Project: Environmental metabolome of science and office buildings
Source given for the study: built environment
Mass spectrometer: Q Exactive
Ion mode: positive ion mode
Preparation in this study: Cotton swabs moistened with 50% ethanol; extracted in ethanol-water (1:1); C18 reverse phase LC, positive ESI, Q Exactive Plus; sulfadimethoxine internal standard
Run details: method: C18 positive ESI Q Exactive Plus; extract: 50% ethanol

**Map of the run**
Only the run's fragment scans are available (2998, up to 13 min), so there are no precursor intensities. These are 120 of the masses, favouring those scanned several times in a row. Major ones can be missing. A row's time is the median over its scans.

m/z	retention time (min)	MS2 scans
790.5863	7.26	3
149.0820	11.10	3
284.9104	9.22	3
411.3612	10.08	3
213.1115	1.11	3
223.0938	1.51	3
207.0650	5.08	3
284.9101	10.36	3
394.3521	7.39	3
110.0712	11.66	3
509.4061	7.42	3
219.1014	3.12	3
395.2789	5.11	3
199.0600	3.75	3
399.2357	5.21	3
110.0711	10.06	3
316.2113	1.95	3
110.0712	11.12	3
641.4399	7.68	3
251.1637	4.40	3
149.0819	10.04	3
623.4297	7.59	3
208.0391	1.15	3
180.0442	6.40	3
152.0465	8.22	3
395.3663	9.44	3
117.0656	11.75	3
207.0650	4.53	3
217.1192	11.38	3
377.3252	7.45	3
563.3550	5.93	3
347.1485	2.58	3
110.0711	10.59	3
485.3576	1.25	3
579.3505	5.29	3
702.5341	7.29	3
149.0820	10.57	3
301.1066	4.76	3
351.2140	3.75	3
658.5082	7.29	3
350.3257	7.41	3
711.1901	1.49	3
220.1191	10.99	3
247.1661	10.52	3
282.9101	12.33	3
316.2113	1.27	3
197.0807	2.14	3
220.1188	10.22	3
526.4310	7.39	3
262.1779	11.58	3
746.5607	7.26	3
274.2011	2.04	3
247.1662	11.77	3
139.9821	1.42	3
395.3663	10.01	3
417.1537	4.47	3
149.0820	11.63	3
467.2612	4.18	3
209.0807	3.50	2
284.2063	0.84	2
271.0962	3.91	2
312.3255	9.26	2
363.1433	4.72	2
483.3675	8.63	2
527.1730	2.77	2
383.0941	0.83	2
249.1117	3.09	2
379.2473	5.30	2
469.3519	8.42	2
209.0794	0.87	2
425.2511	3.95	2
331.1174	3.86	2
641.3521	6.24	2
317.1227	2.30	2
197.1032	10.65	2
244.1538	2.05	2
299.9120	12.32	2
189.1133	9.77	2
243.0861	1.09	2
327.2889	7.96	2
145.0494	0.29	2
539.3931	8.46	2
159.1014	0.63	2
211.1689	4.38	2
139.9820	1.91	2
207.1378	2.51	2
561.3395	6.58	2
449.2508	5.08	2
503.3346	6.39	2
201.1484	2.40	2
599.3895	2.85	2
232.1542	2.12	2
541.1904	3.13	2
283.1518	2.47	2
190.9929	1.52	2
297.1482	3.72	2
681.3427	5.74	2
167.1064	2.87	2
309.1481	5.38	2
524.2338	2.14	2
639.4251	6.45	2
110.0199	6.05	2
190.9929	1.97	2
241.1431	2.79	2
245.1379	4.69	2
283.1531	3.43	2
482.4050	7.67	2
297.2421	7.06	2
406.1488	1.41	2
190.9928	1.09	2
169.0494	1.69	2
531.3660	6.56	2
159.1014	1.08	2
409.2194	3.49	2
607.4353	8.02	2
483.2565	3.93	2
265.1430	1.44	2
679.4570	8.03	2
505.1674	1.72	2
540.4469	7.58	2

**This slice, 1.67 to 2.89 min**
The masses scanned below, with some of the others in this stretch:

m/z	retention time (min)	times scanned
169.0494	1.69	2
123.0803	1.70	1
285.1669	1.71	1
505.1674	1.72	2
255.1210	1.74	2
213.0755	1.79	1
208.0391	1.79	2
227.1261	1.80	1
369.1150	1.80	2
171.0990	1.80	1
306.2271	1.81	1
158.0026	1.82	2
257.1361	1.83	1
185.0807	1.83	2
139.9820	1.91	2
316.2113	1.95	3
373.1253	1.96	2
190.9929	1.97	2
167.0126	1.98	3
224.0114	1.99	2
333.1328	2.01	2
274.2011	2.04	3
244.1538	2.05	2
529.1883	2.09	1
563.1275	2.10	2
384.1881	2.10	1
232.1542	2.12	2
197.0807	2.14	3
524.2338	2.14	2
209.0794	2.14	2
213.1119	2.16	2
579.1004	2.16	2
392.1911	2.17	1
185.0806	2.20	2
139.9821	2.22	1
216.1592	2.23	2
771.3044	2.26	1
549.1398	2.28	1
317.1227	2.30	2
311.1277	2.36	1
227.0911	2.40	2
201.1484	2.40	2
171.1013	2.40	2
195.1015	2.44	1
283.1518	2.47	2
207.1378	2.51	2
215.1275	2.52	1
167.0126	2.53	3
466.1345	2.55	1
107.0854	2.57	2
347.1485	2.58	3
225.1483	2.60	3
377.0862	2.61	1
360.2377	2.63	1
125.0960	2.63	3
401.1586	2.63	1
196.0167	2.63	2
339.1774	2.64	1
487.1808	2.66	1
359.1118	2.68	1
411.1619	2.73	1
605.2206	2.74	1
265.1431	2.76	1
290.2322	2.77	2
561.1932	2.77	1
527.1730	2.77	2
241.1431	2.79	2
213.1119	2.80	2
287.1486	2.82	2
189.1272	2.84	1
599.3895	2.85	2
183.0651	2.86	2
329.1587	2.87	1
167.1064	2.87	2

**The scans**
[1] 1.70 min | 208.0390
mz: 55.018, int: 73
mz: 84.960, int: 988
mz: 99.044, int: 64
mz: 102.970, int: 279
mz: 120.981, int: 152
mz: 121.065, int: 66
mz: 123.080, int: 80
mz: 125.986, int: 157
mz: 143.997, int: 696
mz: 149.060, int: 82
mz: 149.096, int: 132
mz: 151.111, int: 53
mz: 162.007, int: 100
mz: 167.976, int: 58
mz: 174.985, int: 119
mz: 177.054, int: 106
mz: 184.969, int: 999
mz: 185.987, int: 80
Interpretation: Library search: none. Formula: undetermined. Small ions: 99.044 C5H7O2+, 55.018 C3H3O+.

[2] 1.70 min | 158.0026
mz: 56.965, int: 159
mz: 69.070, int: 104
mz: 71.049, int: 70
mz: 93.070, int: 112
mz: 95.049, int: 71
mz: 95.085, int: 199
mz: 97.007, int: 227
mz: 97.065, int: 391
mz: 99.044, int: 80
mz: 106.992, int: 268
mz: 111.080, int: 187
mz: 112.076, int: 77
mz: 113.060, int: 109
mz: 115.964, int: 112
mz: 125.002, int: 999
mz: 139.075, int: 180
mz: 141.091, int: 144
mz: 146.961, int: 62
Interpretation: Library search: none. Formula: undetermined.

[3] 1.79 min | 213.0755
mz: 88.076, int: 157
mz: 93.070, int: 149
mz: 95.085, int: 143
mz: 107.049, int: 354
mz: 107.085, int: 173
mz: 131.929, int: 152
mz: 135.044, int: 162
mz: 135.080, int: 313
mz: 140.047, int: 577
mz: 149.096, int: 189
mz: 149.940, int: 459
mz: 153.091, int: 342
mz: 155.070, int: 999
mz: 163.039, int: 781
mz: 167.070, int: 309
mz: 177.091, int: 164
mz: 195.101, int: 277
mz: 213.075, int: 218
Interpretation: Ion C10H13O5+, likely [M+H]+ of C10H12O5; structure open.
Peak assignments:
  m/z 93.070 C7H9+
  m/z 95.085 C7H11+
  m/z 107.049 C7H7O+
  m/z 107.085 C8H11+
  m/z 135.044 C8H7O2+ (C2H6O3 lost)
  m/z 135.080 C9H11O+ (CH2O4 lost)
  m/z 140.047 C7H8O3+•
  m/z 155.070 C8H11O3+ (C2H2O2 lost)
  m/z 163.039 C9H7O3+
  m/z 167.070 C9H11O3+ (CH2O2 lost)
  m/z 213.075 C10H13O5+ (precursor)
Ranked candidates for C10H12O5 [M+H]+:
  Danielone, COc1cc(C(=O)CO)cc(OC)c1O: 0.52
  2-hydroxy-1-(3-hydroxy-2,4-dimethoxyphenyl)ethanone, COc1ccc(C(=O)CO)c(OC)c1O: 0.03
  other: 0.45

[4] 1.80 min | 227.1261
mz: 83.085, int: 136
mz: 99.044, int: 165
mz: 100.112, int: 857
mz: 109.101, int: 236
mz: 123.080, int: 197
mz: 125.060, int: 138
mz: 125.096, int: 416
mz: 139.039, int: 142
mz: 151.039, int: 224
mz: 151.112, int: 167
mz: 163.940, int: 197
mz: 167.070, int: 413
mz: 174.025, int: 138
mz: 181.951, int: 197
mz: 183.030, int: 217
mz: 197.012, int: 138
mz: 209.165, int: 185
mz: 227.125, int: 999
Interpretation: Ion formula probably C10H20NaO4+. This spectrum alone may not be enough to confirm it.

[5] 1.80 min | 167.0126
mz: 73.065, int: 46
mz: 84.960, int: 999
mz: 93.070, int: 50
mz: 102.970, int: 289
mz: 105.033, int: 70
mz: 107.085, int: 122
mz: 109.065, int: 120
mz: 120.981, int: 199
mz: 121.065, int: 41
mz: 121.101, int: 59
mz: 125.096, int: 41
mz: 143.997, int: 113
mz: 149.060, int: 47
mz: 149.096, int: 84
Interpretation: Likely inorganic or metal-containing ion.

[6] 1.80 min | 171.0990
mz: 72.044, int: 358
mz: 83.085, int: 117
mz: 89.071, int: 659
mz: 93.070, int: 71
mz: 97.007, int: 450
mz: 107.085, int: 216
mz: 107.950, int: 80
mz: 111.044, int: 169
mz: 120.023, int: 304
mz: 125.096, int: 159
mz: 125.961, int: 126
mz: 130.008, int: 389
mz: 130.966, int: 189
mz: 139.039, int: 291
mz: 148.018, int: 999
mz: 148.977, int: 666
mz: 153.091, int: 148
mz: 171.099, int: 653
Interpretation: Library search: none. Formula: undetermined. Small ions: 111.044 C6H7O2+.

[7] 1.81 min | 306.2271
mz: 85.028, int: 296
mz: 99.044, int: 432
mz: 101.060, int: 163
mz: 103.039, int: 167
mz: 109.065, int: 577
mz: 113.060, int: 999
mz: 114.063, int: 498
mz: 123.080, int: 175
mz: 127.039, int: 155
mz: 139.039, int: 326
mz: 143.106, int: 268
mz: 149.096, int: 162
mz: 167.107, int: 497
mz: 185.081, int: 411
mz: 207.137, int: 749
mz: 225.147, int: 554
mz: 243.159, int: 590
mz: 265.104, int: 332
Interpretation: Ion C15H32NO5+, likely [M+NH4]+ of C15H28O5; structure open. This scan alone may not settle the call.
Peak assignments:
  m/z 85.028 C4H5O2+
  m/z 99.044 C5H7O2+
  m/z 101.060 C5H9O2+
  m/z 103.039 C4H7O3+
  m/z 109.065 C7H9O+
  m/z 113.060 C6H9O2+
  m/z 123.080 C8H11O+
  m/z 127.039 C6H7O3+
  m/z 139.039 C7H7O3+
  m/z 143.106 C8H15O2+
  m/z 149.096 C10H13O+
  m/z 167.107 C10H15O2+
  m/z 207.137 C13H19O2+
  m/z 243.159 C13H23O4+

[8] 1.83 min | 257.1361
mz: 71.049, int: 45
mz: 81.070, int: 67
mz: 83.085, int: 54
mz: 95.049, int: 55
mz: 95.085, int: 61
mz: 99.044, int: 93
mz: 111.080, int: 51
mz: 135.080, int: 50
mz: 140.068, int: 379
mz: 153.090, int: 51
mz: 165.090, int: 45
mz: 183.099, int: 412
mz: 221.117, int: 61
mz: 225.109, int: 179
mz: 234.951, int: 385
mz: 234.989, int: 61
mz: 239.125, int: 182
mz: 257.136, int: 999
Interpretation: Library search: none. Formula: undetermined. Mass differences fit H2O to 239.125, CH4O to 225.109. Small ions: 135.080 C9H11O+, 95.085 C7H11+, 83.085 C6H11+, 81.070 C6H9+, 71.049 C4H7O+.

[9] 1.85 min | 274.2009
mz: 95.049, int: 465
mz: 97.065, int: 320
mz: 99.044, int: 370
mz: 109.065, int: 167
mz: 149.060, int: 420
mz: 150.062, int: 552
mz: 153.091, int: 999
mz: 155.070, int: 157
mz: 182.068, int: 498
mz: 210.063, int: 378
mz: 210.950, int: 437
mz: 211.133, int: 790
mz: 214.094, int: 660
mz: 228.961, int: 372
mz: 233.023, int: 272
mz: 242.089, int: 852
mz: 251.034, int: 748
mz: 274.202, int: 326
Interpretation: Ion C14H28NO4+, likely [M+NH4]+ of C14H24O4; structure open. Some main peaks are unassigned, so the spectrum may be mixed.

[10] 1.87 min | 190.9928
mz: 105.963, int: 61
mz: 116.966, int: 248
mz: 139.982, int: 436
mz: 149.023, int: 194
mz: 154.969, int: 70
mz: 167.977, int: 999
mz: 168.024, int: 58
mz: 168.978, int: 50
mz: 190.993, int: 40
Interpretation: Likely inorganic or metal-containing ion.

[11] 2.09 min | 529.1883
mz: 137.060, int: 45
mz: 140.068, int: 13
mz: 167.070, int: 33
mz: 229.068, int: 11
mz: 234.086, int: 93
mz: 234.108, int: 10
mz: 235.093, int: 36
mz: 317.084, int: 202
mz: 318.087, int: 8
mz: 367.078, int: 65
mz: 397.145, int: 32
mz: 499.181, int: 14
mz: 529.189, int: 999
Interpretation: Ion C22H34NaO13+, likely [M+Na]+ of C22H34O13; structure open.
Peak assignments:
  m/z 137.060 C8H9O2+
  m/z 167.070 C9H11O3+
  m/z 229.068 C8H14NaO6+
  m/z 234.086 C11H15NaO4+•
  m/z 235.093 C11H16NaO4+
  m/z 317.084 C11H18NaO9+
  m/z 397.145 C17H26NaO9+
  m/z 529.189 C22H34NaO13+ (precursor)

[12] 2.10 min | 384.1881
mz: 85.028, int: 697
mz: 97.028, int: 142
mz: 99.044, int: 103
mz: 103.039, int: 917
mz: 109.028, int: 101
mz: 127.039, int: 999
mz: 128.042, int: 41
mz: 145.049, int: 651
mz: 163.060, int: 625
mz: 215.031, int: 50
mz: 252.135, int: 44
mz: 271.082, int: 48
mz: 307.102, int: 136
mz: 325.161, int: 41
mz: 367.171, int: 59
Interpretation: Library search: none. Formula: undetermined. Small ions: 163.060 C6H11O5+, 145.049 C6H9O4+, 127.039 C6H7O3+, 109.028 C6H5O2+, 103.039 C4H7O3+, 99.044 C5H7O2+, 97.028 C5H5O2+, 85.028 C4H5O2+. Commonly read as 163.060 (hexose oxonium), though other structures fit.

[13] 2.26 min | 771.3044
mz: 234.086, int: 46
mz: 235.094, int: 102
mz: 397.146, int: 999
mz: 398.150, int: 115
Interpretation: Composition C34H52NaO18+; not identified further.
Peak assignments:
  m/z 235.094 C11H16NaO4+
  m/z 397.146 C17H26NaO9+

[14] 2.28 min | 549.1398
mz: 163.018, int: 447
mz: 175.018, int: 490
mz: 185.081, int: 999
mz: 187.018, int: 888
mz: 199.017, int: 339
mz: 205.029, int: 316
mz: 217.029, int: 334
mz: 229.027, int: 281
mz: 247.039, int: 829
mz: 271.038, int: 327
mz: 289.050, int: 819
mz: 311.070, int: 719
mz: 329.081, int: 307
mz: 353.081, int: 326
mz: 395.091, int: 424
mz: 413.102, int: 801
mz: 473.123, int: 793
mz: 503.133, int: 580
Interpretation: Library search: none. Tentative formulas, best first: C29H25O11+ 0.39.

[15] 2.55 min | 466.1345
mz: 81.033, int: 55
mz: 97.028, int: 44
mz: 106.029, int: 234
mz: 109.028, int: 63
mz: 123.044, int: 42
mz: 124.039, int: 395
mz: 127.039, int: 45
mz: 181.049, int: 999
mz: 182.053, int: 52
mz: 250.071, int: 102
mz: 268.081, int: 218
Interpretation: Ion C21H24NO11+, likely [M+H]+ of C21H23NO11; structure open. Class: Tannins.
Peak assignments:
  m/z 81.033 C5H5O+
  m/z 97.028 C5H5O2+
  m/z 106.029 C6H4NO+
  m/z 109.028 C6H5O2+
  m/z 123.044 C7H7O2+
  m/z 124.039 C6H6NO2+
  m/z 127.039 C6H7O3+
  m/z 181.049 C9H9O4+
  m/z 250.071 C12H12NO5+
  m/z 268.081 C12H14NO6+

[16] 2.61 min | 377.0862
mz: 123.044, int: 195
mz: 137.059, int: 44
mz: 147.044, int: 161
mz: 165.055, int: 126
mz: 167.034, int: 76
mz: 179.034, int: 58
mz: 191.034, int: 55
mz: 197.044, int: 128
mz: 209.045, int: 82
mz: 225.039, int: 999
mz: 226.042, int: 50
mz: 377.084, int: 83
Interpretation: Level 3: related to the [M+H]+ ion of 3`,4,4`,5,7-Pentahydroxyflavan, Oc1cc(O)c2c(c1)OC(c1ccc(O)c(O)c1)CC2O, with +C3H2O3 (+86.0004 Da). (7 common, 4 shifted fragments) Formula C18H16O9, [M+H]+. The scaffold is a hypothesis.
Peak assignments:
  m/z 123.044 C7H7O2+
  m/z 137.059 C8H9O2+
  m/z 147.044 C9H7O2+
  m/z 165.055 C9H9O3+
  m/z 179.034 C9H7O4+
  m/z 197.044 C9H9O5+
  m/z 209.045 C10H9O5+
  m/z 225.039 C10H9O6+
  m/z 377.084 C18H17O9+ (precursor)

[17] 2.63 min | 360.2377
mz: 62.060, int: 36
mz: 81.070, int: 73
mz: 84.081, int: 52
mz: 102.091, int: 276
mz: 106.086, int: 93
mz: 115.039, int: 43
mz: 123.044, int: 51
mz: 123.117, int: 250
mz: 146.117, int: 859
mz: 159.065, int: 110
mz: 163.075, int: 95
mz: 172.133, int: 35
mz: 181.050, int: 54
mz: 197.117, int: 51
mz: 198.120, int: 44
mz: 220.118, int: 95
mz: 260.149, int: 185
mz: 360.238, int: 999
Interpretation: Ion C18H34NO6+, likely [M+H]+ of C18H33NO6; structure open.
Peak assignments:
  m/z 62.060 C2H8NO+
  m/z 81.070 C6H9+
  m/z 84.081 C5H10N+
  m/z 102.091 C5H12NO+
  m/z 106.086 C4H12NO2+
  m/z 115.039 C5H7O3+
  m/z 123.044 C7H7O2+
  m/z 123.117 C9H15+
  m/z 146.117 C7H16NO2+
  m/z 159.065 C7H11O4+
  m/z 163.075 C10H11O2+
  m/z 172.133 C9H18NO2+
  m/z 181.050 C9H9O4+
  m/z 197.117 C11H17O3+
  m/z 220.118 C9H18NO5+
  m/z 260.149 C12H22NO5+
  m/z 360.238 C18H34NO6+ (precursor)
Ranked candidates for C18H33NO6 [M+H]+:
  COC(=O)CCC(=O)OC1CC(C)(C)N(OCC(C)(C)O)C(C)(C)C1: 0.04
  CC(C)(O)CON1C(C)(C)CC(OC(=O)CCCC(=O)O)CC1(C)C: 0.03
  CC1(C)CC(O)CC(C)(C)N1CCOCCOC(=O)CCCC(=O)O (in silico): 0.03
  other: 0.90

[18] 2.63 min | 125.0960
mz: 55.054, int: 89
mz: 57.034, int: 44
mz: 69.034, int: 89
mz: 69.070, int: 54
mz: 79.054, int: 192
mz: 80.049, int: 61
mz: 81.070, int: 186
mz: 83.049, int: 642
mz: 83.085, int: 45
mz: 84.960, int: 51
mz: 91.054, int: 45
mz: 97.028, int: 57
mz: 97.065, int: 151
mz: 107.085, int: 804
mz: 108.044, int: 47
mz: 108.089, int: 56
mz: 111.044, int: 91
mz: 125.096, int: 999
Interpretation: Composition C8H13O+; not identified further. Class: Organooxygen compounds. May be an in-source fragment.
Peak assignments:
  m/z 55.054 C4H7+ (C4H6O lost)
  m/z 57.034 C3H5O+ (C5H8 lost)
  m/z 69.034 C4H5O+ (C4H8 lost)
  m/z 69.070 C5H9+ (C3H4O lost)
  m/z 79.054 C6H7+ (C2H6O lost)
  m/z 81.070 C6H9+ (C2H4O lost)
  m/z 83.049 C5H7O+ (C3H6 lost)
  m/z 83.085 C6H11+ (C2H2O lost)
  m/z 91.054 C7H7+
  m/z 97.065 C6H9O+ (C2H4 lost)
  m/z 107.085 C8H11+ (H2O lost)

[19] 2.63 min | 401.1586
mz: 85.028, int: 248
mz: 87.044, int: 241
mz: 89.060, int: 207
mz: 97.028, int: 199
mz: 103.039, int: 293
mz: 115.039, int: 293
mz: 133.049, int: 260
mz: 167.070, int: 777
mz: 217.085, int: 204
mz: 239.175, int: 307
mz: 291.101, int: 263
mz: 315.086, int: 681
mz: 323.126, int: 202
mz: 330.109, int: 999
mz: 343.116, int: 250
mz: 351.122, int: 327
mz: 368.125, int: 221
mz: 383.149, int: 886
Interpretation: Composition C22H25O7+; not identified further.
Peak assignments:
  m/z 85.028 C4H5O2+
  m/z 87.044 C4H7O2+
  m/z 89.060 C4H9O2+
  m/z 97.028 C5H5O2+
  m/z 103.039 C4H7O3+
  m/z 115.039 C5H7O3+
  m/z 133.049 C5H9O4+
  m/z 167.070 C9H11O3+
  m/z 217.085 C13H13O3+
  m/z 291.101 C19H15O3+
  m/z 315.086 C17H15O6+ (C5H10O lost)
  m/z 323.126 C20H19O4+ (C2H6O3 lost)
  m/z 330.109 C18H18O6+•
  m/z 343.116 C19H19O6+ (C3H6O lost)
  m/z 351.122 C21H19O5+
  m/z 368.125 C21H20O6+•
  m/z 383.149 C22H23O6+ (H2O lost)

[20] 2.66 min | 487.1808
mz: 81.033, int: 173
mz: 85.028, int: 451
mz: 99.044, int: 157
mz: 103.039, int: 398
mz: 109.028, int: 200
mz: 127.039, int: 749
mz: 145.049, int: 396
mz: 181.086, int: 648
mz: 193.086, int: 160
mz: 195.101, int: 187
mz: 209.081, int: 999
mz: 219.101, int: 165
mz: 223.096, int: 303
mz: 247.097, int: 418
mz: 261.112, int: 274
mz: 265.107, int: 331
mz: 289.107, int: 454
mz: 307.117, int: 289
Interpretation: Composition C22H31O12+; not identified further.
Peak assignments:
  m/z 81.033 C5H5O+
  m/z 85.028 C4H5O2+
  m/z 99.044 C5H7O2+
  m/z 103.039 C4H7O3+
  m/z 109.028 C6H5O2+
  m/z 127.039 C6H7O3+
  m/z 145.049 C6H9O4+
  m/z 181.086 C10H13O3+
  m/z 193.086 C11H13O3+
  m/z 195.101 C11H15O3+
  m/z 209.081 C11H13O4+
  m/z 219.101 C13H15O3+
  m/z 223.096 C12H15O4+
  m/z 247.097 C14H15O4+
  m/z 261.112 C15H17O4+
  m/z 265.107 C14H17O5+
  m/z 289.107 C16H17O5+
  m/z 307.117 C16H19O6+

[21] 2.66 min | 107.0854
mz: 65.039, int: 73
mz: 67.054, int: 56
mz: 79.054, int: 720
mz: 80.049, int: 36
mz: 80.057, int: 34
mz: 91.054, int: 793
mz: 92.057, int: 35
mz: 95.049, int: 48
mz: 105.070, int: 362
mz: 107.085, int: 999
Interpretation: Composition C8H11+; not identified further.
Peak assignments:
  m/z 65.039 C5H5+ (C3H6 lost)
  m/z 67.054 C5H7+ (C3H4 lost)
  m/z 79.054 C6H7+ (C2H4 lost)
  m/z 91.054 C7H7+ (CH4 lost)
  m/z 107.085 C8H11+ (precursor)

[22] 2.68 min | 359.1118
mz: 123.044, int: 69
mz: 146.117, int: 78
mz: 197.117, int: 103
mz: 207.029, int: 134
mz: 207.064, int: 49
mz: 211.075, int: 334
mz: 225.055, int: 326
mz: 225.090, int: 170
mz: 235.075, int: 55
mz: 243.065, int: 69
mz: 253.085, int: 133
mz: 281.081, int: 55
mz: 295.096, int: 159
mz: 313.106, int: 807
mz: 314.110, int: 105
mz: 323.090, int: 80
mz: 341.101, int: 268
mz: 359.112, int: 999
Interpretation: Composition C19H19O7+; not identified further.
Peak assignments:
  m/z 123.044 C7H7O2+
  m/z 207.029 C10H7O5+
  m/z 207.064 C11H11O4+
  m/z 211.075 C14H11O2+
  m/z 225.055 C14H9O3+
  m/z 225.090 C15H13O2+
  m/z 235.075 C16H11O2+
  m/z 243.065 C14H11O4+
  m/z 253.085 C16H13O3+
  m/z 281.081 C17H13O4+ (C2H6O3 lost)
  m/z 295.096 C18H15O4+ (CH2O2 + H2O lost)
  m/z 313.106 C18H17O5+ (CH2O2 lost)
  m/z 341.101 C19H17O6+ (H2O lost)
  m/z 359.112 C19H19O7+ (precursor)

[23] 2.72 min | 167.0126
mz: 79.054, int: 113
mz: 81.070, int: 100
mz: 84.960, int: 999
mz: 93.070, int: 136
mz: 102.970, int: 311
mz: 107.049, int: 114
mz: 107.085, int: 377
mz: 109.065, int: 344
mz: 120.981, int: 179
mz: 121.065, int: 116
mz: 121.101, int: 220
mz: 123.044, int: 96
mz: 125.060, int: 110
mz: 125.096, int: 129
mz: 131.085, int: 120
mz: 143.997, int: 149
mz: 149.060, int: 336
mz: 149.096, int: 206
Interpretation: Probably not a sample metabolite as such: calcium adduct ion, CaC5H7N2O2+.

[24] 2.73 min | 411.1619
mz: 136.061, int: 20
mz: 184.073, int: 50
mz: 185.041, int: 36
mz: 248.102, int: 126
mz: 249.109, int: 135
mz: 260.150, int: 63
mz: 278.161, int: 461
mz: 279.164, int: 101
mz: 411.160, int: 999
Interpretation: Ion C18H28NaO9+, likely [M+Na]+ of C18H28O9; structure open.

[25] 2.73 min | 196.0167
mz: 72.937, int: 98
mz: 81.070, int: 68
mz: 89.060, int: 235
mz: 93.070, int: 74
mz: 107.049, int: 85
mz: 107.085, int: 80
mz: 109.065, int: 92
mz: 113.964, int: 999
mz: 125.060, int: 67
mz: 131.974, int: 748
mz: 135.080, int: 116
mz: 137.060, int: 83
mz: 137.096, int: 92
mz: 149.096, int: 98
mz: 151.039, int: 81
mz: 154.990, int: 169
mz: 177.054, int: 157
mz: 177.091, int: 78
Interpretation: Probably not a sample metabolite as such: iron adduct ion, FeC6H10N3O+.

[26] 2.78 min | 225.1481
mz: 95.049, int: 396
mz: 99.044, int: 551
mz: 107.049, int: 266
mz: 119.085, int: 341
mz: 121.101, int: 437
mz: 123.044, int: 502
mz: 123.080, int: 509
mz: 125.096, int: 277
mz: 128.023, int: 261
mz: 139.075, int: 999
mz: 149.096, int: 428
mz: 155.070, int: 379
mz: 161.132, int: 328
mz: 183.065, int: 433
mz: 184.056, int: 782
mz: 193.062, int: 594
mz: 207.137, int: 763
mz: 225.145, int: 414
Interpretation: Ion C13H21O3+, likely [M+H]+ of C13H20O3; structure open.
Peak assignments:
  m/z 95.049 C6H7O+
  m/z 99.044 C5H7O2+
  m/z 107.049 C7H7O+
  m/z 119.085 C9H11+
  m/z 123.044 C7H7O2+
  m/z 123.080 C8H11O+
  m/z 139.075 C8H11O2+ (C5H10O lost)
  m/z 149.096 C10H13O+ (C3H8O2 lost)
  m/z 155.070 C8H11O3+ (C5H10 lost)
  m/z 161.132 C12H17+ (CH2O2 + H2O lost)
  m/z 207.137 C13H19O2+ (H2O lost)

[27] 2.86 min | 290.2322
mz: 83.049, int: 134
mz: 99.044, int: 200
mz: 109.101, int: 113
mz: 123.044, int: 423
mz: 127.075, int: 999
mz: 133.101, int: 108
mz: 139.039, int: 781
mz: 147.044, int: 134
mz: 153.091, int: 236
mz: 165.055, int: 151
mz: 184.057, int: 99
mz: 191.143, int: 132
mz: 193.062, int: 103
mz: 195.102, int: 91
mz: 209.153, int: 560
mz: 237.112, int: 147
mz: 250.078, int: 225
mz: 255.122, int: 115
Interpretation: Ion formula probably C15H32NO4+. This spectrum alone may not be enough to confirm it.
Peak assignments:
  m/z 83.049 C5H7O+
  m/z 99.044 C5H7O2+
  m/z 109.101 C8H13+
  m/z 123.044 C7H7O2+
  m/z 127.075 C7H11O2+
  m/z 133.101 C10H13+
  m/z 153.091 C9H13O2+
  m/z 191.143 C13H19O+
  m/z 209.153 C13H21O2+
Ranked candidates for C15H28O4 [M+NH4]+:
  10-O-butyl 1-O-methyl decanedioate, CCCCOC(=O)CCCCCCCCC(=O)OC: 0.26
  other: 0.74

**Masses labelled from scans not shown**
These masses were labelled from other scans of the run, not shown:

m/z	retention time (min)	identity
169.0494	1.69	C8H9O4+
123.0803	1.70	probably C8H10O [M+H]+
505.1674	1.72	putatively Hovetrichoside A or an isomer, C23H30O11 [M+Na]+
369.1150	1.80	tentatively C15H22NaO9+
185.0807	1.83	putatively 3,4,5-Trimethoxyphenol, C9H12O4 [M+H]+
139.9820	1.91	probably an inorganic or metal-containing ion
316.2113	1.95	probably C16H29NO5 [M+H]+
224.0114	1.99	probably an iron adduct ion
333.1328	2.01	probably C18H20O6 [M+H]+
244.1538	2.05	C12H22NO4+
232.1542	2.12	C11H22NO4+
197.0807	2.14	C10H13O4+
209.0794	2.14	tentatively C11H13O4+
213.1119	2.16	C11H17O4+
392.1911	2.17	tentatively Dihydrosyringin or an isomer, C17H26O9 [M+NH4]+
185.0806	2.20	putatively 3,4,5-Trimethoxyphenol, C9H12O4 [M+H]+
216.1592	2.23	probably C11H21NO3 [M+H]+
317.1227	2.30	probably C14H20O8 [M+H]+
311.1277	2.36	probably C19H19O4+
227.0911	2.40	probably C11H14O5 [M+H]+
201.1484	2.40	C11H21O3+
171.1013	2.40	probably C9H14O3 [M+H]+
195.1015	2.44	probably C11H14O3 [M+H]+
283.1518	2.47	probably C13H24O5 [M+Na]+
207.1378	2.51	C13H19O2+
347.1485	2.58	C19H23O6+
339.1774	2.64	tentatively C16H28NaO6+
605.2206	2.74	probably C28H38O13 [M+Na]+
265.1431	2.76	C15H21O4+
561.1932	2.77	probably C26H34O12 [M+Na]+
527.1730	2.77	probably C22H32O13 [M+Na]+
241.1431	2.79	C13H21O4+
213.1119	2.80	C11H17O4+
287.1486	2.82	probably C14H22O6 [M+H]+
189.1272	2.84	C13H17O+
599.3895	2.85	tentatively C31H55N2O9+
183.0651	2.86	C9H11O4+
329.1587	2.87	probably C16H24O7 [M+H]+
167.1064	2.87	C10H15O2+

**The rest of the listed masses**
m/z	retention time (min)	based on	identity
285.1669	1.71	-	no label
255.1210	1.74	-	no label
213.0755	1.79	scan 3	probably C10H12O5 [M+H]+
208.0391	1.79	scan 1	no label
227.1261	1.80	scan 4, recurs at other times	tentatively C10H20NaO4+ (perhaps background, or a peak's tail)
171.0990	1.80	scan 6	no label
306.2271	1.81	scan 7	probably C15H28O5 [M+NH4]+
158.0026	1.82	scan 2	no label
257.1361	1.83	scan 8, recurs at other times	no label (perhaps background, or a peak's tail)
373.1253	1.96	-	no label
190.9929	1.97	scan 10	probably an inorganic or metal-containing ion
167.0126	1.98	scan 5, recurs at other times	probably an inorganic or metal-containing ion (perhaps background, or a peak's tail)
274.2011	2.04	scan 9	probably C14H24O4 [M+NH4]+ (the spectrum may be mixed)
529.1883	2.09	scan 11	probably C22H34O13 [M+Na]+
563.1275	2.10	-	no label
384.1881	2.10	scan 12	no label
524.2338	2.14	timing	probably [M+NH4]+ of the molecule that gives 529.1883 (C22H34O13)
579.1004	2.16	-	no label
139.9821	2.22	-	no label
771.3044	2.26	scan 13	C34H52NaO18+
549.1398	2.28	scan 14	no label
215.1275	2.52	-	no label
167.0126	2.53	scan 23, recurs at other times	probably a calcium adduct ion (perhaps background, or a peak's tail)
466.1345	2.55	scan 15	probably C21H23NO11 [M+H]+
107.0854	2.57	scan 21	C8H11+
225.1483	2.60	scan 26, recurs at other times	probably C13H20O3 [M+H]+ (perhaps background, or a peak's tail)
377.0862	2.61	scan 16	probably C18H16O9 [M+H]+
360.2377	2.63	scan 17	probably C18H33NO6 [M+H]+
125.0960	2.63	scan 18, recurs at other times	C8H13O+ (perhaps background, or a peak's tail)
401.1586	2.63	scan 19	C22H25O7+
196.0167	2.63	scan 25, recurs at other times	probably an iron adduct ion (perhaps background, or a peak's tail)
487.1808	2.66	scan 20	C22H31O12+
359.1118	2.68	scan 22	C19H19O7+
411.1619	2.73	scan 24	probably C18H28O9 [M+Na]+
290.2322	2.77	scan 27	tentatively C15H32NO4+

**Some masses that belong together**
- At 2.09 min, 2 masses probably come from one molecule, C22H34O13: 529.1883 [M+Na]+ and 524.2338 [M+NH4]+.